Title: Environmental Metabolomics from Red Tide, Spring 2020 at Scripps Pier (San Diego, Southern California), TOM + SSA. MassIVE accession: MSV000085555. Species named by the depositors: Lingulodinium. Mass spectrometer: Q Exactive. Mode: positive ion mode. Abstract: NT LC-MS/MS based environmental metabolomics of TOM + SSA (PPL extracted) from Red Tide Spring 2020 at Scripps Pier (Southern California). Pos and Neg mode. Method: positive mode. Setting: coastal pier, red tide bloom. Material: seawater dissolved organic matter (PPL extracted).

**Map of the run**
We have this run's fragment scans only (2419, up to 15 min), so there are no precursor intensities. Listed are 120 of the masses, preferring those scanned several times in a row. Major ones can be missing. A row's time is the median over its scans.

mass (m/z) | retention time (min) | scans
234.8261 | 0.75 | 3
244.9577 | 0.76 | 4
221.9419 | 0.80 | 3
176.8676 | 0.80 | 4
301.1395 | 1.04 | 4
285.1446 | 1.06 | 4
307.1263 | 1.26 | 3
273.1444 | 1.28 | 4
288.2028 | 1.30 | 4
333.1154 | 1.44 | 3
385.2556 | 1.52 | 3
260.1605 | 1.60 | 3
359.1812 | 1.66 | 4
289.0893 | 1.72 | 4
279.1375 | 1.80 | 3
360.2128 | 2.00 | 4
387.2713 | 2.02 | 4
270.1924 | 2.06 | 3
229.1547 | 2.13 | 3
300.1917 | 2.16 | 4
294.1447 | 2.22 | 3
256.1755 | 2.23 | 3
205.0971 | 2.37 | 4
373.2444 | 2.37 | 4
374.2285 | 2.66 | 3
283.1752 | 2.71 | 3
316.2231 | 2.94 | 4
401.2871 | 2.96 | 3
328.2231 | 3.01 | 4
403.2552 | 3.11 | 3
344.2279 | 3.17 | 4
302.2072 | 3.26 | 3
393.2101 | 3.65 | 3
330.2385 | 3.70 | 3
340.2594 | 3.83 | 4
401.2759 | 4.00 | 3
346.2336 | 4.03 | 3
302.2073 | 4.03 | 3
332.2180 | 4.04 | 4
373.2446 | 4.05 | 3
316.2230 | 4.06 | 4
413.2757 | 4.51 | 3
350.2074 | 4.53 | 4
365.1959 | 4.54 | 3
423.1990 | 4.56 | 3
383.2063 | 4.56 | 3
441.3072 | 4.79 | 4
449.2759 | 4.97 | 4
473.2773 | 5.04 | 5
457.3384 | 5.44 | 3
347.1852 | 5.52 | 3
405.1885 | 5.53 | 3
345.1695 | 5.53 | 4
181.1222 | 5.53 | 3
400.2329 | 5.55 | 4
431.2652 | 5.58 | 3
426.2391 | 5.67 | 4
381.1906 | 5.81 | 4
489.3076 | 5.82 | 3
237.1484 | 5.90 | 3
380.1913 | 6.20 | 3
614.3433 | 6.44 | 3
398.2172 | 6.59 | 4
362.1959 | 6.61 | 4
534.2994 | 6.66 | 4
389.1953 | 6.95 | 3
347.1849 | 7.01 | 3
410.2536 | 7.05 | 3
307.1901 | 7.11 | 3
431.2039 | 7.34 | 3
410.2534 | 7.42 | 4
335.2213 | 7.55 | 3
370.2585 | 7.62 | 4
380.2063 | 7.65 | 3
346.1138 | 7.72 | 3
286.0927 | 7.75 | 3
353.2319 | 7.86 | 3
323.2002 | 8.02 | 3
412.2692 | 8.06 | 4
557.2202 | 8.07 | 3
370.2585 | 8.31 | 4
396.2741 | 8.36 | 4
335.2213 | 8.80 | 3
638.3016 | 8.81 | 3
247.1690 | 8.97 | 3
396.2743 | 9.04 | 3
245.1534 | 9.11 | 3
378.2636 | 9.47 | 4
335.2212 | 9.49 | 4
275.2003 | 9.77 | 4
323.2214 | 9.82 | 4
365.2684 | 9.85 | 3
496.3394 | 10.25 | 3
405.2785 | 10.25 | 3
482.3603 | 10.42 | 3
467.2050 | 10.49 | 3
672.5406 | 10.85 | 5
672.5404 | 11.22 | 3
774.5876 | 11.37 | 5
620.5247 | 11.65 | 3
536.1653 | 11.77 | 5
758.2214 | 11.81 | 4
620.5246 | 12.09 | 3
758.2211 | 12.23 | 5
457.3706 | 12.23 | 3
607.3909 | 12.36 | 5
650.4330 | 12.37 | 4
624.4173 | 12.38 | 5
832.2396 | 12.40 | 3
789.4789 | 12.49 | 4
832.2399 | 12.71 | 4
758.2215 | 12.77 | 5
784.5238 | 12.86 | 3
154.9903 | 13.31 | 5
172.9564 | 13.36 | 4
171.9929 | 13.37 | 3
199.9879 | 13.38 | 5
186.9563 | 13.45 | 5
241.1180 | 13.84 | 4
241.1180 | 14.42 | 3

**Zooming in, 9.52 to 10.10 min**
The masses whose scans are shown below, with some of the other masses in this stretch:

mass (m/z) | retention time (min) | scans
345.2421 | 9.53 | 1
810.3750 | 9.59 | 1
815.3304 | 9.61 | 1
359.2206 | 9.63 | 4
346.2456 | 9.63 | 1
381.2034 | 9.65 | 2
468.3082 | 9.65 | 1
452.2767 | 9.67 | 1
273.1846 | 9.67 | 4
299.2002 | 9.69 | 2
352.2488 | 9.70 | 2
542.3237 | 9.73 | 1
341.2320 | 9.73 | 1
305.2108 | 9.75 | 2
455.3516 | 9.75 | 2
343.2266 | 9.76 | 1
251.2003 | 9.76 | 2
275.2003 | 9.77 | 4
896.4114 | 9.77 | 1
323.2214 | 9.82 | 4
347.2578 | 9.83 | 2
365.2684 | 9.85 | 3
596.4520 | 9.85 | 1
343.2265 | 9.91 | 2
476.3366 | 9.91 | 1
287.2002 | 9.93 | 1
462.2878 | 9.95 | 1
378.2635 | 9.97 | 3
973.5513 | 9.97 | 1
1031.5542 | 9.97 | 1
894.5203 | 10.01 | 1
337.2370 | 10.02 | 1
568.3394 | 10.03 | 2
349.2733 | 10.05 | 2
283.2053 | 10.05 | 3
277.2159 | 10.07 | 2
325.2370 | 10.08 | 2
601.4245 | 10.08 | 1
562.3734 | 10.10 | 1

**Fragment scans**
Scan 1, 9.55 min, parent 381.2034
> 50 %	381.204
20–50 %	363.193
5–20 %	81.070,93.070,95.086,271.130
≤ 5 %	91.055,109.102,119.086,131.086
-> Ion C22H30NaO4+, likely [M+Na]+ of C22H30O4; structure open. Confidence 0.84.
Fragment ions: m/z 381.204 C22H30NaO4+ precursor; m/z 363.193 C22H28NaO3+ (H2O lost); m/z 271.130 C15H20NaO3+ (C7H10O lost); m/z 131.086 C10H11+; m/z 119.086 C9H11+; m/z 109.102 C8H13+; m/z 95.086 C7H11+; m/z 93.070 C7H9+; m/z 91.055 C7H7+; m/z 81.070 C6H9+

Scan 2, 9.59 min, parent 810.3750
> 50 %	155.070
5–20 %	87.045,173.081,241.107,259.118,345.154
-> [M+NH4]+ of C36H56O19, probably CC(O)CC(=O)OC(C)CC(=O)OC(C)CC(=O)OC(C)CC(=O)OC(C)CC(=O)OC(C)CC(=O)OC(C)CC(=O)OC(C)CC(=O)OC(C)CC(=O)O. Confidence 0.75. Likely class: Carboxylic acids and derivatives.
Possible structures for C36H56O19 [M+NH4]+ (probability): CC(O)CC(=O)OC(C)CC(=O)OC(C)CC(=O)OC(C)CC(=O)OC(C)CC(=O)OC(C)CC(=O)OC(C)CC(=O)OC(C)CC(=O)OC(C)CC(=O)O 0.75; not listed 0.25
Fragment ions: m/z 345.154 C16H25O8+; m/z 259.118 C12H19O6+; m/z 241.107 C12H17O5+; m/z 173.081 C8H13O4+; m/z 155.070 C8H11O3+; m/z 87.045 C4H7O2+

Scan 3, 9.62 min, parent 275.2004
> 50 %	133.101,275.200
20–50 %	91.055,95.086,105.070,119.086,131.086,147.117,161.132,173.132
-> The ion is C18H27O2+. Confidence 1.00. Likely class: Fatty Acyls.
Fragment ions: m/z 275.200 C18H27O2+ precursor; m/z 173.132 C13H17+ (C5H10O2 lost); m/z 161.132 C12H17+ (C6H10O2 lost); m/z 147.117 C11H15+ (C7H12O2 lost); m/z 133.101 C10H13+ (C8H14O2 lost); m/z 131.086 C10H11+ (C8H16O2 lost); m/z 119.086 C9H11+ (C9H16O2 lost); m/z 105.070 C8H9+ (C10H18O2 lost); m/z 95.086 C7H11+ (C11H16O2 lost); m/z 91.055 C7H7+ (C11H20O2 lost)

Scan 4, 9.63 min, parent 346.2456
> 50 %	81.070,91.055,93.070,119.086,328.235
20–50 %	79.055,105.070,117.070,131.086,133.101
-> Neutral losses: H2O to 328.235. Low-mass fragments fit 133.101 C10H13+, 131.086 C10H11+, 119.086 C9H11+, 117.070 C9H9+, 105.070 C8H9+, 93.070 C7H9+, 91.055 C7H7+, 81.070 C6H9+, 79.055 C6H7+. Possible markers: 91.055 (benzyl or tropylium). No formula scored well. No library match.

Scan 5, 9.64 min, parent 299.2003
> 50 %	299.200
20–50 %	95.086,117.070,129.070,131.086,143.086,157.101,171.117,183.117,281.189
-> The ion is C20H27O2+. Confidence 1.00.
Fragment ions: m/z 299.200 C20H27O2+ precursor; m/z 183.117 C14H15+ (C6H12O2 lost); m/z 171.117 C13H15+ (C7H12O2 lost); m/z 157.101 C12H13+ (C8H14O2 lost); m/z 143.086 C11H11+ (C9H16O2 lost); m/z 131.086 C10H11+ (C10H16O2 lost); m/z 129.070 C10H9+ (C10H18O2 lost); m/z 117.070 C9H9+ (C11H18O2 lost); m/z 95.086 C7H11+

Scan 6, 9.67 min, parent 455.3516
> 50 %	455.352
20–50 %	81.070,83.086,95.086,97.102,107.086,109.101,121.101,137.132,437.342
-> The ion is C30H47O3+. This scan alone may not settle the call. Confidence 0.98.
Fragment ions: m/z 455.352 C30H47O3+ precursor; m/z 437.342 C30H45O2+ (H2O lost); m/z 137.132 C10H17+; m/z 121.101 C9H13+; m/z 109.101 C8H13+; m/z 107.086 C8H11+; m/z 97.102 C7H13+; m/z 95.086 C7H11+; m/z 83.086 C6H11+; m/z 81.070 C6H9+

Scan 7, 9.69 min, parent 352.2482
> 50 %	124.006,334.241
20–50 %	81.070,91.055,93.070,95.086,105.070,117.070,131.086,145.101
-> The ion is C20H34NO4+. This ion alone may not settle the call. Confidence 0.93.
Fragment ions: m/z 145.101 C11H13+; m/z 131.086 C10H11+; m/z 117.070 C9H9+; m/z 105.070 C8H9+; m/z 95.086 C7H11+; m/z 93.070 C7H9+; m/z 91.055 C7H7+; m/z 81.070 C6H9+

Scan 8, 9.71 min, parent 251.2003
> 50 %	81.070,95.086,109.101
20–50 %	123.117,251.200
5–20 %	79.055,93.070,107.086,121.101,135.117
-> The ion is C16H27O2+. Confidence 1.00. Likely class: Fatty Acyls.
Fragment ions: m/z 251.200 C16H27O2+ precursor; m/z 135.117 C10H15+ (C6H12O2 lost); m/z 123.117 C9H15+ (C7H12O2 lost); m/z 121.101 C9H13+ (C7H14O2 lost); m/z 109.101 C8H13+ (C8H14O2 lost); m/z 107.086 C8H11+ (C8H16O2 lost); m/z 95.086 C7H11+ (C9H16O2 lost); m/z 93.070 C7H9+ (C9H18O2 lost); m/z 81.070 C6H9+ (C10H18O2 lost); m/z 79.055 C6H7+ (C10H20O2 lost)

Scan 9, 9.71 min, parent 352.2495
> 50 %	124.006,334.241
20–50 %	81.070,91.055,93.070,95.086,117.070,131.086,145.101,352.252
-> Low-mass fragments fit 145.101 C11H13+, 131.086 C10H11+, 117.070 C9H9+, 95.086 C7H11+, 93.070 C7H9+, 91.055 C7H7+, 81.070 C6H9+. Possible markers: 91.055 (benzyl or tropylium). No formula scored well. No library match.

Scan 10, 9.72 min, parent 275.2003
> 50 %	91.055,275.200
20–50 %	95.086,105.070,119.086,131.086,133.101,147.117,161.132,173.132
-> The ion is C18H27O2+. Confidence 1.00. Likely class: Fatty Acyls.
Fragment ions: m/z 275.200 C18H27O2+ precursor; m/z 173.132 C13H17+ (C5H10O2 lost); m/z 161.132 C12H17+ (C6H10O2 lost); m/z 147.117 C11H15+ (C7H12O2 lost); m/z 133.101 C10H13+ (C8H14O2 lost); m/z 131.086 C10H11+ (C8H16O2 lost); m/z 119.086 C9H11+ (C9H16O2 lost); m/z 105.070 C8H9+ (C10H18O2 lost); m/z 95.086 C7H11+ (C11H16O2 lost); m/z 91.055 C7H7+ (C11H20O2 lost)

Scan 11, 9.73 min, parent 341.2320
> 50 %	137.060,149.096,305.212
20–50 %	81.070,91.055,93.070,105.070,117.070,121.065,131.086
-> Ion C19H33O5+, likely [M+H]+ of C19H32O5; structure open. Confidence 0.75.
Fragment ions: m/z 305.212 C19H29O3+ (2 H2O lost); m/z 149.096 C10H13O+ (C9H20O4 lost); m/z 137.060 C8H9O2+; m/z 131.086 C10H11+; m/z 121.065 C8H9O+; m/z 117.070 C9H9+; m/z 105.070 C8H9+; m/z 93.070 C7H9+; m/z 91.055 C7H7+; m/z 81.070 C6H9+

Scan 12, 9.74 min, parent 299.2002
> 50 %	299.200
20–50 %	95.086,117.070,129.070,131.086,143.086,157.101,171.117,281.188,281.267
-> The ion is C20H27O2+. Confidence 1.00.
Fragment ions: m/z 299.200 C20H27O2+ precursor; m/z 171.117 C13H15+ (C7H12O2 lost); m/z 157.101 C12H13+ (C8H14O2 lost); m/z 143.086 C11H11+ (C9H16O2 lost); m/z 131.086 C10H11+ (C10H16O2 lost); m/z 129.070 C10H9+ (C10H18O2 lost); m/z 117.070 C9H9+ (C11H18O2 lost); m/z 95.086 C7H11+

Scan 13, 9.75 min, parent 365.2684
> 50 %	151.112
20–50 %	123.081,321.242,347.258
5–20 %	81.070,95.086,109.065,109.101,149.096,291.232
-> The ion is C22H37O4+. Confidence 0.99.
Fragment ions: m/z 347.258 C22H35O3+ (H2O lost); m/z 321.242 C20H33O3+ (C2H4O lost); m/z 291.232 C19H31O2+ (C3H6O2 lost); m/z 151.112 C10H15O+; m/z 149.096 C10H13O+; m/z 123.081 C8H11O+; m/z 109.101 C8H13+; m/z 109.065 C7H9O+; m/z 95.086 C7H11+; m/z 81.070 C6H9+

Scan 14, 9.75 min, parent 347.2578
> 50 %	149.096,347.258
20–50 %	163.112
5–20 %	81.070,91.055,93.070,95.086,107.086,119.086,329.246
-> The ion is C22H35O3+. Confidence 1.00.
Fragment ions: m/z 347.258 C22H35O3+ precursor; m/z 163.112 C11H15O+ (C11H20O2 lost); m/z 149.096 C10H13O+ (C12H22O2 lost); m/z 119.086 C9H11+; m/z 107.086 C8H11+; m/z 95.086 C7H11+; m/z 93.070 C7H9+; m/z 91.055 C7H7+; m/z 81.070 C6H9+

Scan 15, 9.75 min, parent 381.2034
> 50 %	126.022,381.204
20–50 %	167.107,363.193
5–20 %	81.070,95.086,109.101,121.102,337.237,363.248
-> Ion C22H30NaO4+, likely [M+Na]+ of C22H30O4; structure open. Confidence 0.84.
Possible structures for C22H30O4 [M+Na]+ (probability): Canrenoic acid, CC12CCC(=O)C=C1C=CC1C2CCC2(C)C1CCC2(O)CCC(=O)O 0.10; CCC=CCC=CCC=CCC1C(=O)C=CC1C=CC(O)CCC(=O)O 0.04; not listed 0.86
Fragment ions: m/z 381.204 C22H30NaO4+ precursor; m/z 363.193 C22H28NaO3+ (H2O lost); m/z 167.107 C10H15O2+; m/z 121.102 C9H13+; m/z 109.101 C8H13+; m/z 95.086 C7H11+; m/z 81.070 C6H9+

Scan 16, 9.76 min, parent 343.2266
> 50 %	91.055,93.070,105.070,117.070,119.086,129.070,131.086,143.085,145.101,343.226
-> The ion is C22H31O3+. Confidence 1.00.
Fragment ions: m/z 343.226 C22H31O3+ precursor; m/z 145.101 C11H13+ (C11H18O3 lost); m/z 143.085 C11H11+; m/z 131.086 C10H11+; m/z 129.070 C10H9+; m/z 119.086 C9H11+; m/z 117.070 C9H9+; m/z 105.070 C8H9+; m/z 93.070 C7H9+; m/z 91.055 C7H7+

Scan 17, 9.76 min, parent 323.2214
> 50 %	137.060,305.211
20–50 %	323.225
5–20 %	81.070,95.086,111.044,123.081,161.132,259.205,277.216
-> Appears at about the same time as scan 11, and the two masses fit one molecule, C19H32O5, as [M+H]+ there and [M+H-H2O]+ here. The ion is then C19H31O4+.
Fragment ions: m/z 323.225 C19H31O4+ precursor; m/z 305.211 C19H29O3+ (H2O lost); m/z 277.216 C18H29O2+ (CH2O2 lost); m/z 259.205 C18H27O+ (CH2O2 + H2O lost); m/z 161.132 C12H17+ (C7H14O4 lost); m/z 137.060 C8H9O2+ (C11H22O2 lost); m/z 123.081 C8H11O+; m/z 111.044 C6H7O2+; m/z 95.086 C7H11+; m/z 81.070 C6H9+

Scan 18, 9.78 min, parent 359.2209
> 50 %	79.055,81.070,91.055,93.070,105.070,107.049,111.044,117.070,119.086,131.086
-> The ion is C22H31O4+. Confidence 1.00.
Fragment ions: m/z 131.086 C10H11+; m/z 119.086 C9H11+; m/z 117.070 C9H9+; m/z 111.044 C6H7O2+; m/z 107.049 C7H7O+; m/z 105.070 C8H9+; m/z 93.070 C7H9+; m/z 91.055 C7H7+; m/z 81.070 C6H9+; m/z 79.055 C6H7+

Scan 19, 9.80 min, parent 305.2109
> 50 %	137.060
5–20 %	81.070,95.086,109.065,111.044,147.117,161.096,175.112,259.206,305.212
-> Comes out with scan 11, and together they fit one molecule, C19H32O5, as [M+H]+ there and [M+H-2H2O]+ here. That would make the ion C19H29O3+.
Fragment ions: m/z 305.212 C19H29O3+ precursor; m/z 259.206 C18H27O+ (CH2O2 lost); m/z 175.112 C12H15O+ (C7H14O2 lost); m/z 161.096 C11H13O+ (C8H16O2 lost); m/z 147.117 C11H15+ (C8H14O3 lost); m/z 137.060 C8H9O2+ (C11H20O lost); m/z 111.044 C6H7O2+ (C13H22O lost); m/z 109.065 C7H9O+ (C12H20O2 lost); m/z 95.086 C7H11+; m/z 81.070 C6H9+

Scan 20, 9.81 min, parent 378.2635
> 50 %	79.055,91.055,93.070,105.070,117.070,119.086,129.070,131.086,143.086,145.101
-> Ion C22H36NO4+, likely [M+NH4]+ of C22H32O4; structure open. Confidence 0.97.
Possible structures for C22H32O4 [M+NH4]+ (probability): Iloprost, CC#CCC(C)C(O)C=CC1C(O)CC2CC(=CCCCC(=O)O)CC21 0.48; not listed 0.52
Fragment ions: m/z 145.101 C11H13+; m/z 143.086 C11H11+; m/z 131.086 C10H11+; m/z 129.070 C10H9+; m/z 119.086 C9H11+; m/z 117.070 C9H9+; m/z 105.070 C8H9+; m/z 93.070 C7H9+; m/z 91.055 C7H7+; m/z 79.055 C6H7+

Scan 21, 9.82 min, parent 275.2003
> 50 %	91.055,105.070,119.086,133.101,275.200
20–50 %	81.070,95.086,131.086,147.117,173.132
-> The ion is C18H27O2+. Confidence 1.00. Likely class: Fatty Acyls.
Fragment ions: m/z 275.200 C18H27O2+ precursor; m/z 173.132 C13H17+ (C5H10O2 lost); m/z 147.117 C11H15+ (C7H12O2 lost); m/z 133.101 C10H13+ (C8H14O2 lost); m/z 131.086 C10H11+ (C8H16O2 lost); m/z 119.086 C9H11+ (C9H16O2 lost); m/z 105.070 C8H9+ (C10H18O2 lost); m/z 95.086 C7H11+ (C11H16O2 lost); m/z 91.055 C7H7+ (C11H20O2 lost); m/z 81.070 C6H9+ (C12H18O2 lost)

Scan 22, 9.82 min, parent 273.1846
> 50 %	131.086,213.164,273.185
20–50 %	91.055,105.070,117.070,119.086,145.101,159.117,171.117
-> The ion is C18H25O2+. Confidence 1.00.
Fragment ions: m/z 273.185 C18H25O2+ precursor; m/z 213.164 C16H21+ (C2H4O2 lost); m/z 171.117 C13H15+ (C5H10O2 lost); m/z 159.117 C12H15+ (C6H10O2 lost); m/z 145.101 C11H13+ (C7H12O2 lost); m/z 131.086 C10H11+ (C8H14O2 lost); m/z 119.086 C9H11+ (C9H14O2 lost); m/z 117.070 C9H9+ (C9H16O2 lost); m/z 105.070 C8H9+ (C10H16O2 lost); m/z 91.055 C7H7+ (C11H18O2 lost)

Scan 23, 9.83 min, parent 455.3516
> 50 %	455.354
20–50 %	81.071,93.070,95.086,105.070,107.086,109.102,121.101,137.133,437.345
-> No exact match. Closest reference: Ergosterol peroxide, CC(C)C(C)C=CC(C)C1CCC2C1(C)CCC1C23C=CC2(CC(O)CCC12C)OO3 ([M+H]+ 429.3363), shifted by +26.0157 (+C2H2). 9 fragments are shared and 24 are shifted. So [M+H]+ of C30H46O3. The scaffold is a hypothesis.
Fragment ions: m/z 455.354 C30H47O3+ precursor; m/z 121.101 C9H13+; m/z 109.102 C8H13+; m/z 107.086 C8H11+; m/z 105.070 C8H9+; m/z 95.086 C7H11+; m/z 93.070 C7H9+; m/z 81.071 C6H9+

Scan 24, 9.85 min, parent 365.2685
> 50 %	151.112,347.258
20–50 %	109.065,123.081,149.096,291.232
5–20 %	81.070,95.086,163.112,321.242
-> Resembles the [M+H-H2O]+ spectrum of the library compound (CC(CCC1(C)C(C)CCC2(CO)C(CO)=CCCC21)CC(=O)O, m/z 321.2424); the precursor differs by +C2H4O. (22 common, 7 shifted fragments) Ion formula C22H37O4+. The scaffold is a hypothesis.
Fragment ions: m/z 347.258 C22H35O3+ (H2O lost); m/z 321.242 C20H33O3+ (C2H4O lost); m/z 291.232 C19H31O2+ (C3H6O2 lost); m/z 163.112 C11H15O+; m/z 151.112 C10H15O+; m/z 149.096 C10H13O+; m/z 123.081 C8H11O+; m/z 95.086 C7H11+; m/z 81.070 C6H9+

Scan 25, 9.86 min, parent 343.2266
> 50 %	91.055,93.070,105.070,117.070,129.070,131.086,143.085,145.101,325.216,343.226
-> The ion is C22H31O3+. Confidence 1.00.
Fragment ions: m/z 343.226 C22H31O3+ precursor; m/z 325.216 C22H29O2+ (H2O lost); m/z 145.101 C11H13+ (C11H18O3 lost); m/z 143.085 C11H11+; m/z 131.086 C10H11+; m/z 129.070 C10H9+; m/z 117.070 C9H9+; m/z 105.070 C8H9+; m/z 93.070 C7H9+; m/z 91.055 C7H7+

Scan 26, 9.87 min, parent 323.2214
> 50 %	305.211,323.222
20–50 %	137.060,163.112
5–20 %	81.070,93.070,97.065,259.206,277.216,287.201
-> Comes out with scan 11, and together they fit one molecule, C19H32O5, as [M+H]+ there and [M+H-H2O]+ here. The ion is then C19H31O4+.
Fragment ions: m/z 323.222 C19H31O4+ precursor; m/z 305.211 C19H29O3+ (H2O lost); m/z 287.201 C19H27O2+ (2 H2O lost); m/z 277.216 C18H29O2+ (CH2O2 lost); m/z 259.206 C18H27O+ (CH2O2 + H2O lost); m/z 163.112 C11H15O+ (C8H16O3 lost); m/z 137.060 C8H9O2+ (C11H22O2 lost); m/z 97.065 C6H9O+; m/z 93.070 C7H9+; m/z 81.070 C6H9+

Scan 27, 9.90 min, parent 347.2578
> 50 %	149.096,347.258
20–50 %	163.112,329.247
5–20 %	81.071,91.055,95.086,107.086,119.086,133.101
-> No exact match. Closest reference: FA 18:2;O3 ([M+H-2H2O]+ 293.2111), shifted by +54.0470 (+C4H6). (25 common, 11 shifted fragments) That gives C22H35O3+. The formula is firmer than the structure.
Fragment ions: m/z 347.258 C22H35O3+ precursor; m/z 329.247 C22H33O2+ (H2O lost); m/z 163.112 C11H15O+ (C11H20O2 lost); m/z 149.096 C10H13O+ (C12H22O2 lost); m/z 133.101 C10H13+; m/z 119.086 C9H11+; m/z 107.086 C8H11+; m/z 95.086 C7H11+; m/z 91.055 C7H7+; m/z 81.071 C6H9+

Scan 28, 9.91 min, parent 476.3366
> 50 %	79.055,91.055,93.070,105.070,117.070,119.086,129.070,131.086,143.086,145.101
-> The ion is C28H46NO5+. Confidence 0.99.
Fragment ions: m/z 145.101 C11H13+; m/z 143.086 C11H11+; m/z 131.086 C10H11+; m/z 129.070 C10H9+; m/z 119.086 C9H11+; m/z 117.070 C9H9+; m/z 105.070 C8H9+; m/z 93.070 C7H9+; m/z 91.055 C7H7+; m/z 79.055 C6H7+

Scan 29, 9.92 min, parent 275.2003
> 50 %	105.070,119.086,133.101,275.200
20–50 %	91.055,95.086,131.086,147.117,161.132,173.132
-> The ion is C18H27O2+. Confidence 1.00. Likely class: Fatty Acyls.
Fragment ions: m/z 275.200 C18H27O2+ precursor; m/z 173.132 C13H17+ (C5H10O2 lost); m/z 161.132 C12H17+ (C6H10O2 lost); m/z 147.117 C11H15+ (C7H12O2 lost); m/z 133.101 C10H13+ (C8H14O2 lost); m/z 131.086 C10H11+ (C8H16O2 lost); m/z 119.086 C9H11+ (C9H16O2 lost); m/z 105.070 C8H9+ (C10H18O2 lost); m/z 95.086 C7H11+ (C11H16O2 lost); m/z 91.055 C7H7+ (C11H20O2 lost)

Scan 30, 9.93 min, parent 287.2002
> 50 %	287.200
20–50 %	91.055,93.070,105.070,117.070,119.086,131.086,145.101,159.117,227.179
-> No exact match. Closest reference: FA 20:5;O ([M+H-H2O]+ 301.2162), shifted by -14.0157 (-CH2). 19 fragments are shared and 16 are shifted. That gives C19H27O2+. The scaffold is a hypothesis.
Fragment ions: m/z 287.200 C19H27O2+ precursor; m/z 227.179 C17H23+ (C2H4O2 lost); m/z 159.117 C12H15+ (C7H12O2 lost); m/z 145.101 C11H13+ (C8H14O2 lost); m/z 131.086 C10H11+ (C9H16O2 lost); m/z 119.086 C9H11+ (C10H16O2 lost); m/z 117.070 C9H9+ (C10H18O2 lost); m/z 105.070 C8H9+ (C11H18O2 lost); m/z 93.070 C7H9+ (C12H18O2 lost); m/z 91.055 C7H7+ (C12H20O2 lost)

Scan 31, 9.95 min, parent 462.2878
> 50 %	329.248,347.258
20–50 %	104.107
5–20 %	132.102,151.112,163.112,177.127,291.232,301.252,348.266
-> Candidate ion formulas, none certain: C23H44NO6S+ 0.87. Top candidate: [M+H]+ of C23H43NO6S. Assuming C23H44NO6S+: fragments: 347.258 C22H35O3+, 329.248 C22H33O2+, 301.252 C21H33O+, 291.232 C19H31O2+, 177.127 C12H17O+, 163.112 C11H15O+, 151.112 C10H15O+, 132.102 C6H14NO2+, 104.107 C5H14NO+. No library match.

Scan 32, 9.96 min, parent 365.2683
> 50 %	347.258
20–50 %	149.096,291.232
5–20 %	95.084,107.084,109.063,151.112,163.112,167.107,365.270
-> Ion C22H37O4+, likely [M+H]+ of C22H36O4; structure open. Confidence 0.74.
Fragment ions: m/z 365.270 C22H37O4+ precursor; m/z 347.258 C22H35O3+ (H2O lost); m/z 291.232 C19H31O2+ (C3H6O2 lost); m/z 167.107 C10H15O2+ (C12H22O2 lost); m/z 163.112 C11H15O+; m/z 151.112 C10H15O+; m/z 149.096 C10H13O+

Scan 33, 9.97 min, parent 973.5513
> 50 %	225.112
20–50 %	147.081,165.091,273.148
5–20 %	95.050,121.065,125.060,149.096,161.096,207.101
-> Low-mass fragments fit 149.096 C10H13O+, 125.060 C7H9O2+, 121.065 C8H9O+, 95.050 C6H7O+. No formula scored well. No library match.

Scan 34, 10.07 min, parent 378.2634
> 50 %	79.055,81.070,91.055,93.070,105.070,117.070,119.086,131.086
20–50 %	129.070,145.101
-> The ion is C22H36NO4+. Confidence 1.00.
Fragment ions: m/z 145.101 C11H13+; m/z 131.086 C10H11+; m/z 129.070 C10H9+; m/z 119.086 C9H11+; m/z 117.070 C9H9+; m/z 105.070 C8H9+; m/z 93.070 C7H9+; m/z 91.055 C7H7+; m/z 81.070 C6H9+; m/z 79.055 C6H7+

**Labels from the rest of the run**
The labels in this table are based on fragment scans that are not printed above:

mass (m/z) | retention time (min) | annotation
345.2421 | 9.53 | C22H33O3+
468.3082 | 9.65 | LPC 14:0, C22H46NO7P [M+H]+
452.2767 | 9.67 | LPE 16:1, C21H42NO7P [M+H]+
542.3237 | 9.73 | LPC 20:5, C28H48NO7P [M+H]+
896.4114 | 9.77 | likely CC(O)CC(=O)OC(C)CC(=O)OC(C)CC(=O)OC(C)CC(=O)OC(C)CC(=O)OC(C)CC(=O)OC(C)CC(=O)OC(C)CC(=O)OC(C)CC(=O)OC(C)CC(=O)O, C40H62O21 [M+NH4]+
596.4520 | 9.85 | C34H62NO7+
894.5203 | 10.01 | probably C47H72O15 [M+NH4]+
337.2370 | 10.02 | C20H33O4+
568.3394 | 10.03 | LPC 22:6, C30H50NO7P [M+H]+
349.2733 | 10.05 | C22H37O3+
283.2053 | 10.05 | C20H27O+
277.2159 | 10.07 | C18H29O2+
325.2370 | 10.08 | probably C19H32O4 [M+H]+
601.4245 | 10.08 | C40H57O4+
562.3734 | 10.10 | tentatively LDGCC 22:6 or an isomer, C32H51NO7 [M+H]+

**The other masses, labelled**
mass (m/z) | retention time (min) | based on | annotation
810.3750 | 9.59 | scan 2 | likely CC(O)CC(=O)OC(C)CC(=O)OC(C)CC(=O)OC(C)CC(=O)OC(C)CC(=O)OC(C)CC(=O)OC(C)CC(=O)OC(C)CC(=O)OC(C)CC(=O)O, C36H56O19 [M+NH4]+, usually a lab contaminant
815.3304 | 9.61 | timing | probably [M+Na]+ of the molecule that gives 810.3750 (C36H56O19), usually a lab contaminant
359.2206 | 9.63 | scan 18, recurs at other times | C22H31O4+ (perhaps background, or a peak's tail)
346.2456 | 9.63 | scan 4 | unassigned
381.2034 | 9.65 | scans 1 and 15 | probably C22H30O4 [M+Na]+
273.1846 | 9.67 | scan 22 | C18H25O2+
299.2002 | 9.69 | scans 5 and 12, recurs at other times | C20H27O2+ (perhaps background, or a peak's tail)
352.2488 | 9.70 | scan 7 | probably C20H34NO4+
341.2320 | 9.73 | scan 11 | probably C19H32O5 [M+H]+
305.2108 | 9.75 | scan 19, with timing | probably [M+H-2H2O]+ of the molecule that gives 341.2320 (C19H32O5)
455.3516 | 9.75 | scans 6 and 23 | probably C30H46O3 [M+H]+
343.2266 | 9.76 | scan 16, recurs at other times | C22H31O3+ (perhaps background, or a peak's tail)
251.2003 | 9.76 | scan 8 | C16H27O2+
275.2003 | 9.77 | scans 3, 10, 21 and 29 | C18H27O2+
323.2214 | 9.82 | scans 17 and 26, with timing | probably [M+H-H2O]+ of the molecule that gives 341.2320 (C19H32O5)
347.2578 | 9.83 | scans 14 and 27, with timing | probably [M+H-H2O]+ of the molecule that gives 365.2684 (C22H36O4)
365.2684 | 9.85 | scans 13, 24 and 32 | probably C22H36O4 [M+H]+
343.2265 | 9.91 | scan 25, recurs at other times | C22H31O3+ (perhaps background, or a peak's tail)
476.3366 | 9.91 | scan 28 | C28H46NO5+
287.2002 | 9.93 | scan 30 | C19H27O2+
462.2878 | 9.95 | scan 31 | unassigned
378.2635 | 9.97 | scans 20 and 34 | probably C22H32O4 [M+NH4]+
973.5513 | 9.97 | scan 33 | unassigned
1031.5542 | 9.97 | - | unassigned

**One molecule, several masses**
- At 9.59 min, 2 masses probably come from one molecule, likely CC(O)CC(=O)OC(C)CC(=O)OC(C)CC(=O)OC(C)CC(=O)OC(C)CC(=O)OC(C)CC(=O)OC(C)CC(=O)OC(C)CC(=O)OC(C)CC(=O)O (C36H56O19), usually a lab contaminant: 810.3750 [M+NH4]+ and 815.3304 [M+Na]+.
- At 9.73 min, 3 masses probably come from one molecule, C19H32O5: 341.2320 [M+H]+, 323.2214 [M+H-H2O]+ and 305.2108 [M+H-2H2O]+.
- At 9.85 min, 2 masses probably come from one molecule, C22H36O4: 365.2684 [M+H]+ and 347.2578 [M+H-H2O]+.